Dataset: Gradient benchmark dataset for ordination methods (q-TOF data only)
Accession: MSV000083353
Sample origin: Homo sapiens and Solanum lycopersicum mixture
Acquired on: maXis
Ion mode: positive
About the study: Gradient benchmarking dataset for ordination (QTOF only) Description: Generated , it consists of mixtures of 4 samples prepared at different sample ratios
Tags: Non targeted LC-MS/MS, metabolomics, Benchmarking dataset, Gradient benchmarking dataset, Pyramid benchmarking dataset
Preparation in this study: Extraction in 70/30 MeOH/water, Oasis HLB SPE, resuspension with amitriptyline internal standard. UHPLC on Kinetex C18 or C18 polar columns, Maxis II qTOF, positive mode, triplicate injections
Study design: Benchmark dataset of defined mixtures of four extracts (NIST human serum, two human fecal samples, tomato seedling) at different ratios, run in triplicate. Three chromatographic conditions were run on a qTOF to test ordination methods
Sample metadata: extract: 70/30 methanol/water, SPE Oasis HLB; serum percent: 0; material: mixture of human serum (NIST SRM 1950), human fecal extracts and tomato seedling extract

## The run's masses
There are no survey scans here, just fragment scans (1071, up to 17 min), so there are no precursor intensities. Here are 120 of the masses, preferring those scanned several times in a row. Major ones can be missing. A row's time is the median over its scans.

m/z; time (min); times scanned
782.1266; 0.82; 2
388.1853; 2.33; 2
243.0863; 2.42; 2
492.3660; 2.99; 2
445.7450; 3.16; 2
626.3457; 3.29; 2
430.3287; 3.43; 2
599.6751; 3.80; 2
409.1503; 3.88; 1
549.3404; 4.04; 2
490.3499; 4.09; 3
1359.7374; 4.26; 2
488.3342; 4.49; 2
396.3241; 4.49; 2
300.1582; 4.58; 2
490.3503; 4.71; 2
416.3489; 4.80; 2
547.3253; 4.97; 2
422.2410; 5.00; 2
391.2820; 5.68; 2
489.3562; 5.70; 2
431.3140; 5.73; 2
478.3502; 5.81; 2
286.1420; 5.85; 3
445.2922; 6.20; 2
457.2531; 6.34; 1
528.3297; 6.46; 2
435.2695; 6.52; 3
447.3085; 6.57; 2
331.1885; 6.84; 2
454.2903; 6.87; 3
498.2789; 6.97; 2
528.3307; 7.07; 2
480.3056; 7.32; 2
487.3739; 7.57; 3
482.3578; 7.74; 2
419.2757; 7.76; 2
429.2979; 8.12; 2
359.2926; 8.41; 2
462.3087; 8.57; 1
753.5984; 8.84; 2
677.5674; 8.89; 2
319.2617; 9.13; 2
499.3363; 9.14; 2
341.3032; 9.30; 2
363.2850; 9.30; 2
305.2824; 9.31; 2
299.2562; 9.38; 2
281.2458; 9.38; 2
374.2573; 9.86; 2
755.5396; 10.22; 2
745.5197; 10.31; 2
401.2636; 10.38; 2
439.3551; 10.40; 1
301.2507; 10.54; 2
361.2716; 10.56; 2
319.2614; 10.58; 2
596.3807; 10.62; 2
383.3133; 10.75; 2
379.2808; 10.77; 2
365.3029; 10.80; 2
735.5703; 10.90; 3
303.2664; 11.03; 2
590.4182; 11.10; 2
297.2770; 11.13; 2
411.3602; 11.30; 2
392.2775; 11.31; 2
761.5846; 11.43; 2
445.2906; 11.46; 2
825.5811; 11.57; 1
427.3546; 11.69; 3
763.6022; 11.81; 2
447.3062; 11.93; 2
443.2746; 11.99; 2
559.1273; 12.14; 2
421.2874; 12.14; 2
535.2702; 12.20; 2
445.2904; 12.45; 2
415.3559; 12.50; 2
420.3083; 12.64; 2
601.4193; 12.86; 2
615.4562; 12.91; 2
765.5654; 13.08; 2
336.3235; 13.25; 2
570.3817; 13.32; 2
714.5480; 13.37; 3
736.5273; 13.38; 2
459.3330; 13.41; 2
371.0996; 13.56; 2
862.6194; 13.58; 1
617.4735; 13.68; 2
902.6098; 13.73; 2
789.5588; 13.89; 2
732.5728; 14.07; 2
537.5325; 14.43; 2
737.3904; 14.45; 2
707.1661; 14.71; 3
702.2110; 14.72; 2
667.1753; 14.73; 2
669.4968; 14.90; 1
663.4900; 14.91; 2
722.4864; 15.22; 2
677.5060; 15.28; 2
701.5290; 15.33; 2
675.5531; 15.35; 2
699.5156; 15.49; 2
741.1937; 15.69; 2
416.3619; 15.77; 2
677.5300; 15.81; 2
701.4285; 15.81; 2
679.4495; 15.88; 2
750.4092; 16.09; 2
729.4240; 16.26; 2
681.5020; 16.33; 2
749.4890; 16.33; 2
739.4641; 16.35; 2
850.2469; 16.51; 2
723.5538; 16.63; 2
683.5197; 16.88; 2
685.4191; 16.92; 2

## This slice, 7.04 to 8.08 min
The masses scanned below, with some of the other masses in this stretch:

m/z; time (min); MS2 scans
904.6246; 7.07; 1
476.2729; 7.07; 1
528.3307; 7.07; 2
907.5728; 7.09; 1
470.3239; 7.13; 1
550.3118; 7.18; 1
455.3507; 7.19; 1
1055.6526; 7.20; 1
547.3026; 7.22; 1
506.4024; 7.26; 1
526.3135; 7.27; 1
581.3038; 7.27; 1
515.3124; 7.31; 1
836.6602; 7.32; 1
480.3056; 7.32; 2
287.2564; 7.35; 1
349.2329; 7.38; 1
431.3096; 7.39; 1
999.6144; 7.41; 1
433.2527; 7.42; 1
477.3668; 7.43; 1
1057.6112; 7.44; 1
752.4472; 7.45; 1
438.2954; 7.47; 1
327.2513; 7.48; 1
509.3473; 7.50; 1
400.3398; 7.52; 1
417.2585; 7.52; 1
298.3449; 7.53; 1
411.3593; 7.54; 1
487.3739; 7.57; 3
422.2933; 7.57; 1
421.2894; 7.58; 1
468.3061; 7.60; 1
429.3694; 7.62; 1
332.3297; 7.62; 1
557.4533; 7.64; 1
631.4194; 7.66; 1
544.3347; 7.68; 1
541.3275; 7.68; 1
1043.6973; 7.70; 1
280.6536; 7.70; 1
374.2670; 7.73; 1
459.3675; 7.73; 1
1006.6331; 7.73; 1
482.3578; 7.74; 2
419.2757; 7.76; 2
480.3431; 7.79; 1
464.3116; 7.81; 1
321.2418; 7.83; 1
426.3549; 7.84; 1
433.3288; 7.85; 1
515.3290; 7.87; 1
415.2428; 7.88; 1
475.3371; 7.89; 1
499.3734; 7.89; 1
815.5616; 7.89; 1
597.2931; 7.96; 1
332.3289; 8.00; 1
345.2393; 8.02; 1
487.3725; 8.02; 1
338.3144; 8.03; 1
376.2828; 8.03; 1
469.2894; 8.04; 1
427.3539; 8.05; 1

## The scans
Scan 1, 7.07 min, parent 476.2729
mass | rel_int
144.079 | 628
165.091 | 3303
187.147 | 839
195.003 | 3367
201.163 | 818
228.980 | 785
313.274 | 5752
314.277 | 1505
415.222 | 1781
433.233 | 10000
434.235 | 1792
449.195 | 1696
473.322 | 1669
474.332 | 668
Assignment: Tentatively the lipid LPE 16:0 (C21H44NO7P, [M+Na]+).
Annotated peaks:
165.091 = C10H13O2+
187.147 = C14H19+
195.003 = C3H9NaO6P+
201.163 = C15H21+
313.274 = C19H37O3+ (loss of C2H7NNaO4P)
415.222 = C19H37NaO6P+ (loss of C2H7NO)
433.233 = C19H39NaO7P+ (loss of C2H5N)

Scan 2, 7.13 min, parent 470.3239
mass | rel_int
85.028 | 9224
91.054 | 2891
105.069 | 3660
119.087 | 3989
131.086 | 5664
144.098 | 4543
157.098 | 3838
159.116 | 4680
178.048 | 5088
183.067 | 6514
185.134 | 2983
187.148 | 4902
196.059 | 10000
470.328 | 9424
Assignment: Ion formula C29H44NO4+; adduct and structure open.
Annotated peaks:
85.028 = C4H5O2+
91.054 = C7H7+
105.069 = C8H9+
131.086 = C10H11+
159.116 = C12H15+
183.067 = C12H9NO+•
187.148 = C14H19+
196.059 = C9H10NO4+
470.328 = C29H44NO4+ precursor

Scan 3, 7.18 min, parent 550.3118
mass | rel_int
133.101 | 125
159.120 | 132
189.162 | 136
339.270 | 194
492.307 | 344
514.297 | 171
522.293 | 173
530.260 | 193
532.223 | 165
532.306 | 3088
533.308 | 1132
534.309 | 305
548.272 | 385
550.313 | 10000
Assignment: Ion formula C31H45NNaO6+; adduct and structure open. This scan alone may not settle the call.

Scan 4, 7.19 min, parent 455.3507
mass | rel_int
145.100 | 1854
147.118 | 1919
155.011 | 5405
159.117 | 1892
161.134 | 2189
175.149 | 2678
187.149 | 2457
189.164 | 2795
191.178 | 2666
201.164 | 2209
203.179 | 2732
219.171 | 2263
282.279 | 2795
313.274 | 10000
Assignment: Ion formula C30H47O3+; adduct and structure open. This scan alone may not settle the call.
Annotated peaks:
145.100 = C11H13+
147.118 = C11H15+
159.117 = C12H15+
175.149 = C13H19+
189.164 = C14H21+
191.178 = C14H23+
201.164 = C15H21+
203.179 = C15H23+
313.274 = C19H37O3+ (loss of C11H10)
Chance of each structure:
Triptotriterpenic acid A, CC1(C(=O)O)CC(O)C2(C)CCC3(C)C(=CCC4C5(C)CCC(O)C(C)(C)C5CCC43C)C2C1 as [M+H-H2O]+, p=0.07
Abruslactone A, CC12CC(OC1=O)C1(C)CCC3(C)C(=CCC4C5(C)CCC(O)C(C)(C)C5CCC43C)C1C2 as [M+H]+, p=0.03
something else, p=0.90

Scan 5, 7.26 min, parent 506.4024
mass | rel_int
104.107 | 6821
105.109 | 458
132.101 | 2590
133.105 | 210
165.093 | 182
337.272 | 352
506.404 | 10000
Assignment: Small ions: 104.107 C5H14NO+. Ranked ion formulas (unconfirmed): C27H56NO7+ 0.82. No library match.

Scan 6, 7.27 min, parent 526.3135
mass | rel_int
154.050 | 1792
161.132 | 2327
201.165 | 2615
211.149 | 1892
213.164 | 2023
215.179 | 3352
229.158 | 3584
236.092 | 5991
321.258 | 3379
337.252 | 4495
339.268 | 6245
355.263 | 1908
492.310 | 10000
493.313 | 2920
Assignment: Small ions: 161.132 C12H17+, 154.050 C7H8NO3+. No formula scored well. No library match.

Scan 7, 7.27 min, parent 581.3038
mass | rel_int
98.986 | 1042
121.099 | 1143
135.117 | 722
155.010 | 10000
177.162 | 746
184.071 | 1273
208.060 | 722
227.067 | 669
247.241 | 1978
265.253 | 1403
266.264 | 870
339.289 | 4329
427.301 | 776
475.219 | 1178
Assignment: Likely formula C27H51O12P ([M+H-H2O]+, ion C27H50O11P+). Class: Glycerophospholipids. This scan alone may not settle the call.
Annotated peaks:
135.117 = C10H15+
155.010 = C3H8O5P+
227.067 = C7H16O6P+
247.241 = C18H31+
265.253 = C18H33O+
339.289 = C21H39O3+

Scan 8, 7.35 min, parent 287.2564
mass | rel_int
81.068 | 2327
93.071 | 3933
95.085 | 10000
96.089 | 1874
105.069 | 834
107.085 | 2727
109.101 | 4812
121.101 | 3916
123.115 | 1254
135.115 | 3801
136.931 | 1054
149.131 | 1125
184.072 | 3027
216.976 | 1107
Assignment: No formula scored well. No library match.

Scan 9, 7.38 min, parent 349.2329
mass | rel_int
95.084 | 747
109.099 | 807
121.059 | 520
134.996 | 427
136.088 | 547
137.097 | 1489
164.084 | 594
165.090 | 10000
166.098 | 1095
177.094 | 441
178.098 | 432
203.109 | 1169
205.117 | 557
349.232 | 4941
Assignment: Likely formula C19H34O4 ([M+Na]+, ion C19H34NaO4+). This ion alone may not settle the call.
Annotated peaks:
95.084 = C7H11+
137.097 = C9H13O+
165.090 = C10H13O2+
166.098 = C10H14O2+•
349.232 = C19H34NaO4+ precursor

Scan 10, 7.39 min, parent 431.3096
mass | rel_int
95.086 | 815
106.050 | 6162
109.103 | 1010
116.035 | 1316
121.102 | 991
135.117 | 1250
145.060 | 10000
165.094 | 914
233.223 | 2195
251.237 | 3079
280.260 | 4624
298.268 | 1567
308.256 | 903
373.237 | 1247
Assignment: Tentatively N-3-hydroxy-13-methyl-hexadecanoyl glycyl-serine, CC(C)CCCCCCCCCCCC(O)CC(=O)NCC(=O)NC(CO)C(=O)O or a related isomer (C22H42N2O6, [M+H]+). Class: Carboxylic acids and derivatives.
Annotated peaks:
95.086 = C7H11+
106.050 = C3H8NO3+
116.035 = C4H6NO3+
135.117 = C10H15+
145.060 = C5H9N2O3+
251.237 = C17H31O+ (loss of C5H12N2O5)

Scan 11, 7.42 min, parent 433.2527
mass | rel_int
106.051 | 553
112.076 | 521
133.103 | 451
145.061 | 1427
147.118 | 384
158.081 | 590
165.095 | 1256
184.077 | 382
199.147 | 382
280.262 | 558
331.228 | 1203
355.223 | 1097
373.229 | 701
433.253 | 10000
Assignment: Tentative composition C23H38NaO6+. This scan alone may not settle the call.

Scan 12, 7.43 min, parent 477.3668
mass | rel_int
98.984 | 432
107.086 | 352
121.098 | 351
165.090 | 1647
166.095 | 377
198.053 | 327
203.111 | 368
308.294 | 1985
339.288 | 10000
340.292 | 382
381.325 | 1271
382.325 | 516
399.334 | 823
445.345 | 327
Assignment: Ranked ion formulas (unconfirmed): C28H49N2O4+ 0.26. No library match.

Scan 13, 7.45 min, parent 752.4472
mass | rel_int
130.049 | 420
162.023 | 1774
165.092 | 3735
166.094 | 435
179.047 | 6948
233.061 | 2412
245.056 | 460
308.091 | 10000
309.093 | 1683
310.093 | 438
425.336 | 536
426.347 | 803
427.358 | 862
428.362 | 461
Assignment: Likely formula C39H65N3O9S ([M+H]+, ion C39H66N3O9S+).
Annotated peaks:
130.049 = C5H8NO3+
162.023 = C5H8NO3S+
233.061 = C4H13N2O9+
425.336 = C24H45N2O4+
426.347 = C27H44N3O+
428.362 = C27H46N3O+

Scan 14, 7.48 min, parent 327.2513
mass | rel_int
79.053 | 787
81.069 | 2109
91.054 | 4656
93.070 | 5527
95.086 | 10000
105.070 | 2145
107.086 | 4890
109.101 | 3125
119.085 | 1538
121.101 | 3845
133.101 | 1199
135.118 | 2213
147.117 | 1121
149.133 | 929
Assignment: Likely formula C19H34O4 ([M+H]+, ion C19H35O4+). Class: Fatty Acyls.
Annotated peaks:
91.054 = C7H7+
93.070 = C7H9+
95.086 = C7H11+
105.070 = C8H9+
107.086 = C8H11+
109.101 = C8H13+
119.085 = C9H11+
121.101 = C9H13+
133.101 = C10H13+
147.117 = C11H15+
149.133 = C11H17+ (loss of C8H18O4)

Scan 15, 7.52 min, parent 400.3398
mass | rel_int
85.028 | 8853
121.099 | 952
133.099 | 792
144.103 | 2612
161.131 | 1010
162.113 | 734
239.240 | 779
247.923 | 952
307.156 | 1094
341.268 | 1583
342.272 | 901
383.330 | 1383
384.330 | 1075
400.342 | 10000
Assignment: [M+H]+ of CAR 16:0, C23H45NO4 (rule-based lipid annotation).
Annotated peaks:
85.028 = C4H5O2+
144.103 = C7H14NO2+
162.113 = C7H16NO3+
341.268 = C20H37O4+ (loss of C3H9N)
400.342 = C23H46NO4+ precursor

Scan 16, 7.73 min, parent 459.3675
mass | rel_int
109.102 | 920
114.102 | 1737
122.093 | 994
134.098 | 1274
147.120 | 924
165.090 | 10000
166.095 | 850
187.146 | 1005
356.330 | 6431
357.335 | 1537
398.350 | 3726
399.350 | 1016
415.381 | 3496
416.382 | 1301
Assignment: Precursor loses CO2 to 415.381. Small ions: 114.102 C5H12N3+. No formula scored well. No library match.

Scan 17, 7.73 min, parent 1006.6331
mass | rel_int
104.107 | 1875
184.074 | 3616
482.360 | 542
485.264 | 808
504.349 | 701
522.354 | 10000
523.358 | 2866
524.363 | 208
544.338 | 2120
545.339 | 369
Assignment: Tentative composition C48H98NO16P2+. This ion alone may not settle the call. Much of the strong signal is not assigned to this ion.

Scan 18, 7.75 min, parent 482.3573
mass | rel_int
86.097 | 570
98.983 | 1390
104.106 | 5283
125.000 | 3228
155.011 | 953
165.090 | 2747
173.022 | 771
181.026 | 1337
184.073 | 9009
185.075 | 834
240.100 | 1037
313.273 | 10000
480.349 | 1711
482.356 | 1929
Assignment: Tentatively the lipid PC O-16:0 (C24H52NO6P, [M+H]+).
Annotated peaks:
86.097 = C5H12N+
98.983 = H4O4P+
104.106 = C5H14NO+
125.000 = C2H6O4P+
155.011 = C3H8O5P+
181.026 = C5H10O5P+
184.073 = C5H15NO4P+
240.100 = C8H19NO5P+
313.273 = C19H37O3+

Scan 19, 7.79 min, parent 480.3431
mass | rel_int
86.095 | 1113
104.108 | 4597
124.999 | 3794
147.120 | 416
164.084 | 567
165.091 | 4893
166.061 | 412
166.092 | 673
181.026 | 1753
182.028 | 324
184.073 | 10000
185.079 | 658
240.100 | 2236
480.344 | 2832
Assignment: Ion formula C24H51NO6P+; adduct and structure open.
Annotated peaks:
86.095 = C5H12N+
124.999 = C2H6O4P+
165.091 = C10H13O2+
181.026 = C5H10O5P+
184.073 = C5H15NO4P+
240.100 = C8H19NO5P+
480.344 = C24H51NO6P+ precursor

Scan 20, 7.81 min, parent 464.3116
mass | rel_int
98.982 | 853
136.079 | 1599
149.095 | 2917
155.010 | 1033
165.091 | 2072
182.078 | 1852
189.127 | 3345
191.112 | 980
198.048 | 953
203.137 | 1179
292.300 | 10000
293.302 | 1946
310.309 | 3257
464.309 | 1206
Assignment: Tentatively the lipid LPE O-18:2 (C23H46NO6P, [M+H]+).
Annotated peaks:
155.010 = C3H8O5P+
165.091 = C10H13O2+
189.127 = C13H17O+
292.300 = C20H38N+ (loss of C3H9O6P)
310.309 = C20H40NO+ (loss of C3H7O5P)
464.309 = C23H47NO6P+ precursor

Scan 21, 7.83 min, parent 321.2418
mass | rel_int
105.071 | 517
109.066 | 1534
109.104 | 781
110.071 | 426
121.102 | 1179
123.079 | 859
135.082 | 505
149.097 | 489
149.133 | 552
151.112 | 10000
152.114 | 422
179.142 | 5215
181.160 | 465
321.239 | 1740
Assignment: Ion formula C20H33O3+; adduct and structure open. This scan alone may not settle the call.
Annotated peaks:
149.097 = C10H13O+ (loss of C10H20O2)
149.133 = C11H17+ (loss of C9H16O3)
151.112 = C10H15O+ (loss of C10H18O2)
179.142 = C12H19O+ (loss of C8H14O2)
321.239 = C20H33O3+ precursor

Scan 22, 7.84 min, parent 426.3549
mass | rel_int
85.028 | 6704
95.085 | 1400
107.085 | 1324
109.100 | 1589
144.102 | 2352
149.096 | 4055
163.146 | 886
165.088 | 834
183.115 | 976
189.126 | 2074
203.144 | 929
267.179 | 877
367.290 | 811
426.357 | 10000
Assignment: Tentative composition C25H48NO4+.
Annotated peaks:
85.028 = C4H5O2+
95.085 = C7H11+
107.085 = C8H11+
144.102 = C7H14NO2+
149.096 = C10H13O+
426.357 = C25H48NO4+ precursor

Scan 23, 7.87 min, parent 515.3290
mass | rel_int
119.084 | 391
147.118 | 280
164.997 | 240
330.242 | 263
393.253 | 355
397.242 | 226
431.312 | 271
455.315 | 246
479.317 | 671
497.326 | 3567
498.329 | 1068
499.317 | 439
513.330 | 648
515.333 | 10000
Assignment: Tentative composition C26H47N2O8+.

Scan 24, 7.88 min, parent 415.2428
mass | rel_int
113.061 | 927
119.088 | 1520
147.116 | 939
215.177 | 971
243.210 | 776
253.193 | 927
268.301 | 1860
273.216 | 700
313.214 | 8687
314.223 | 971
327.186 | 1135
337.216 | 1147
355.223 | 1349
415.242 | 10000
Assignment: Tentative composition C23H36NaO5+.
Annotated peaks:
147.116 = C11H15+
243.210 = C18H27+ (loss of C5H9NaO5)
313.214 = C19H30NaO2+ (loss of C4H6O3)
314.223 = C21H30O2+•
337.216 = C23H29O2+
355.223 = C21H32NaO3+ (loss of C2H4O2)
415.242 = C23H36NaO5+ precursor
Chance of each structure for C23H36O5 [M+Na]+:
CC(=O)OC1CC(C)CCC=C(C=O)C(OC(C)=O)C1C(C)CCC=C(C)C (in silico), p=0.10
CC(=O)OC1(OC(C)=O)CC2C(CCC3CCCCC32C)C2CCC(O)C21C, p=0.05
something else, p=0.85

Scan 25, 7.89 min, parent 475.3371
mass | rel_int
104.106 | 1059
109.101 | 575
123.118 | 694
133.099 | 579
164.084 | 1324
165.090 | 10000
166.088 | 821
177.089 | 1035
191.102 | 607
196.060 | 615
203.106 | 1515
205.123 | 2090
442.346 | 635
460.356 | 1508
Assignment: Ion formula C29H47O5+; adduct and structure open. This scan alone may not settle the call.
Annotated peaks:
109.101 = C8H13+
165.090 = C10H13O2+
203.106 = C13H15O2+
205.123 = C13H17O2+

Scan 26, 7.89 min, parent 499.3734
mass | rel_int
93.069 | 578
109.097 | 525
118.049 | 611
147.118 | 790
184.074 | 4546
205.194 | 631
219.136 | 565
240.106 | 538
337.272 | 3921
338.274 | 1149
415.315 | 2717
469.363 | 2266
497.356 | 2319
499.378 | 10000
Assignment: Precursor loses CH2O to 469.363. Small ions: 93.069 C7H9+. No formula scored well. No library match.

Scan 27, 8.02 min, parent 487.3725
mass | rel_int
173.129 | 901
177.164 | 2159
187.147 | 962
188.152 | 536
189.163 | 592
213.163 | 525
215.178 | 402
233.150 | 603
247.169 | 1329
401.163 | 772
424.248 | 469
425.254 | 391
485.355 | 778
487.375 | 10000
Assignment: Likely formula C29H52O4 ([M+Na]+, ion C29H52NaO4+). This ion alone may not settle the call.
Annotated peaks:
177.164 = C13H21+
187.147 = C14H19+
189.163 = C14H21+
213.163 = C16H21+
233.150 = C13H22NaO2+
247.169 = C16H23O2+
487.375 = C29H52NaO4+ precursor

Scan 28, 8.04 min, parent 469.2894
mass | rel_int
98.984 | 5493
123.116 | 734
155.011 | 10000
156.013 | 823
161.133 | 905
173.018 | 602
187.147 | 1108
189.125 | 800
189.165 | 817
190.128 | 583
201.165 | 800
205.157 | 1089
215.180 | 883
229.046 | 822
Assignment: Likely the lipid LPG O-16:1 (C22H45O8P, [M+H]+).
Annotated peaks:
98.984 = H4O4P+
123.116 = C9H15+
155.011 = C3H8O5P+
161.133 = C12H17+
187.147 = C14H19+
215.180 = C16H23+
229.046 = C6H14O7P+

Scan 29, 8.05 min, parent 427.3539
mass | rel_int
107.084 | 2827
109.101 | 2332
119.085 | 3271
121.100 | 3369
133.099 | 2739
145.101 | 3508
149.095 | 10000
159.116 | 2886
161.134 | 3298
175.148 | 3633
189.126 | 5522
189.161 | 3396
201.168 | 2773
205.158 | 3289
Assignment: Likely formula C29H46O2 ([M+H]+, ion C29H47O2+). This scan alone may not settle the call.
Annotated peaks:
109.101 = C8H13+
119.085 = C9H11+
121.100 = C9H13+
145.101 = C11H13+
149.095 = C10H13O+
175.148 = C13H19+
205.158 = C14H21O+
Chance of each structure for C29H46O2 [M+H]+:
Cholesta-3,5-dien-3-ol acetate, CC(=O)OC1=CC2=CCC3C(CCC4(C)C(C(C)CCCC(C)C)CCC34)C2(C)CC1, p=0.19
CC(=O)OC1CCC2(C)C(=CCC3C2CCC2(C)C(C(C)C=CCC(C)C)CCC32)C1, p=0.06
something else, p=0.75

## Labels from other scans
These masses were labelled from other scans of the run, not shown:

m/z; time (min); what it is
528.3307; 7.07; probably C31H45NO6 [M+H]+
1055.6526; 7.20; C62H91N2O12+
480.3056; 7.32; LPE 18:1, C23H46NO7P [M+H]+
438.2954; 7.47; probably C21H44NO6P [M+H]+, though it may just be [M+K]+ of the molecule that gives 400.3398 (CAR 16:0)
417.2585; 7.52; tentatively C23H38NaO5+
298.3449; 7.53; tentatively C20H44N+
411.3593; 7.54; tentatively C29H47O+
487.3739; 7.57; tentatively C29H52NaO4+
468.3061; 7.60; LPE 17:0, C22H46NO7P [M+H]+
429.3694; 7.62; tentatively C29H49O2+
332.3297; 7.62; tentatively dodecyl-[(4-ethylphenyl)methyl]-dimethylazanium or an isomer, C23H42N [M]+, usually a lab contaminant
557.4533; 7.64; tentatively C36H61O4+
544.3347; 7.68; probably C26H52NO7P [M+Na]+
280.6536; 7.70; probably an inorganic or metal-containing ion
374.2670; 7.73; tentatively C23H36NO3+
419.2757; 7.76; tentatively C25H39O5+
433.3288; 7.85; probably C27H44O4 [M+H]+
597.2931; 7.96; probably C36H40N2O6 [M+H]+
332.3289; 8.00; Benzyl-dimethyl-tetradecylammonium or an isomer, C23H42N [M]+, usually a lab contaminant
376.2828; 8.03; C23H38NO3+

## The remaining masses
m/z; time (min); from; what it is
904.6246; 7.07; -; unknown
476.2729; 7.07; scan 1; tentatively LPE 16:0, C21H44NO7P [M+Na]+
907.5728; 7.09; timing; probably [2M+H]+ of the molecule that gives 476.2729 (tentatively LPE 16:0)
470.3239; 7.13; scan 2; C29H44NO4+
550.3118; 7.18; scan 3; probably C31H45NNaO6+
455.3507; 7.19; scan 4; probably C30H47O3+
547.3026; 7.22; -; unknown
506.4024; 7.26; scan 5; unknown
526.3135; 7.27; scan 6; unknown
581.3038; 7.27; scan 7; probably C27H51O12P [M+H-H2O]+
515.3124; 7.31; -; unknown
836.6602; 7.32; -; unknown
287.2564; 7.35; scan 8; unknown
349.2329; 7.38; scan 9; probably C19H34O4 [M+Na]+
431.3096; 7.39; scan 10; tentatively N-3-hydroxy-13-methyl-hexadecanoyl glycyl-serine or an isomer, C22H42N2O6 [M+H]+
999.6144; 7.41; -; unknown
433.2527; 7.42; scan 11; tentatively C23H38NaO6+
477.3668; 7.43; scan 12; unknown
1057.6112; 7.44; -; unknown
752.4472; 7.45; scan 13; probably C39H65N3O9S [M+H]+
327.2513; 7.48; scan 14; probably C19H34O4 [M+H]+
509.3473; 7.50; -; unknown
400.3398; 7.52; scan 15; CAR 16:0, C23H45NO4 [M+H]+
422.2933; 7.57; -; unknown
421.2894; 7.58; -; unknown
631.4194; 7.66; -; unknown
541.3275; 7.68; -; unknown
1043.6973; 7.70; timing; probably [2M+H]+ of the molecule that gives 544.3347 (C26H52NO7P)
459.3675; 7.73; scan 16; unknown
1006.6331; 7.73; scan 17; tentatively C48H98NO16P2+ (the spectrum may be mixed)
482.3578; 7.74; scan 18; tentatively PC O-16:0, C24H52NO6P [M+H]+
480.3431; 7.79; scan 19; C24H51NO6P+
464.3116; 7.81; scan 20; tentatively LPE O-18:2, C23H46NO6P [M+H]+
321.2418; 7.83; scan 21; probably C20H33O3+
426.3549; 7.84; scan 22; tentatively C25H48NO4+
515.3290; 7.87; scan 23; tentatively C26H47N2O8+
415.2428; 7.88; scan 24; tentatively C23H36NaO5+
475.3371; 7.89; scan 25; probably C29H47O5+
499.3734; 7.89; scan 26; unknown
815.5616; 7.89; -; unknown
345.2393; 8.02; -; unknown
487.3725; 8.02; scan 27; probably C29H52O4 [M+Na]+
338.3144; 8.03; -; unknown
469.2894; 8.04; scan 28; likely LPG O-16:1, C22H45O8P [M+H]+
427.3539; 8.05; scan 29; probably C29H46O2 [M+H]+

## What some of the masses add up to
- At 7.07 min, 2 masses probably come from one molecule, tentatively LPE 16:0 (C21H44NO7P): 476.2729 [M+Na]+ and 907.5728 [2M+H]+.
- At 7.68 min, 2 masses probably come from one molecule, C26H52NO7P: 544.3347 [M+Na]+ and 1043.6973 [2M+H]+.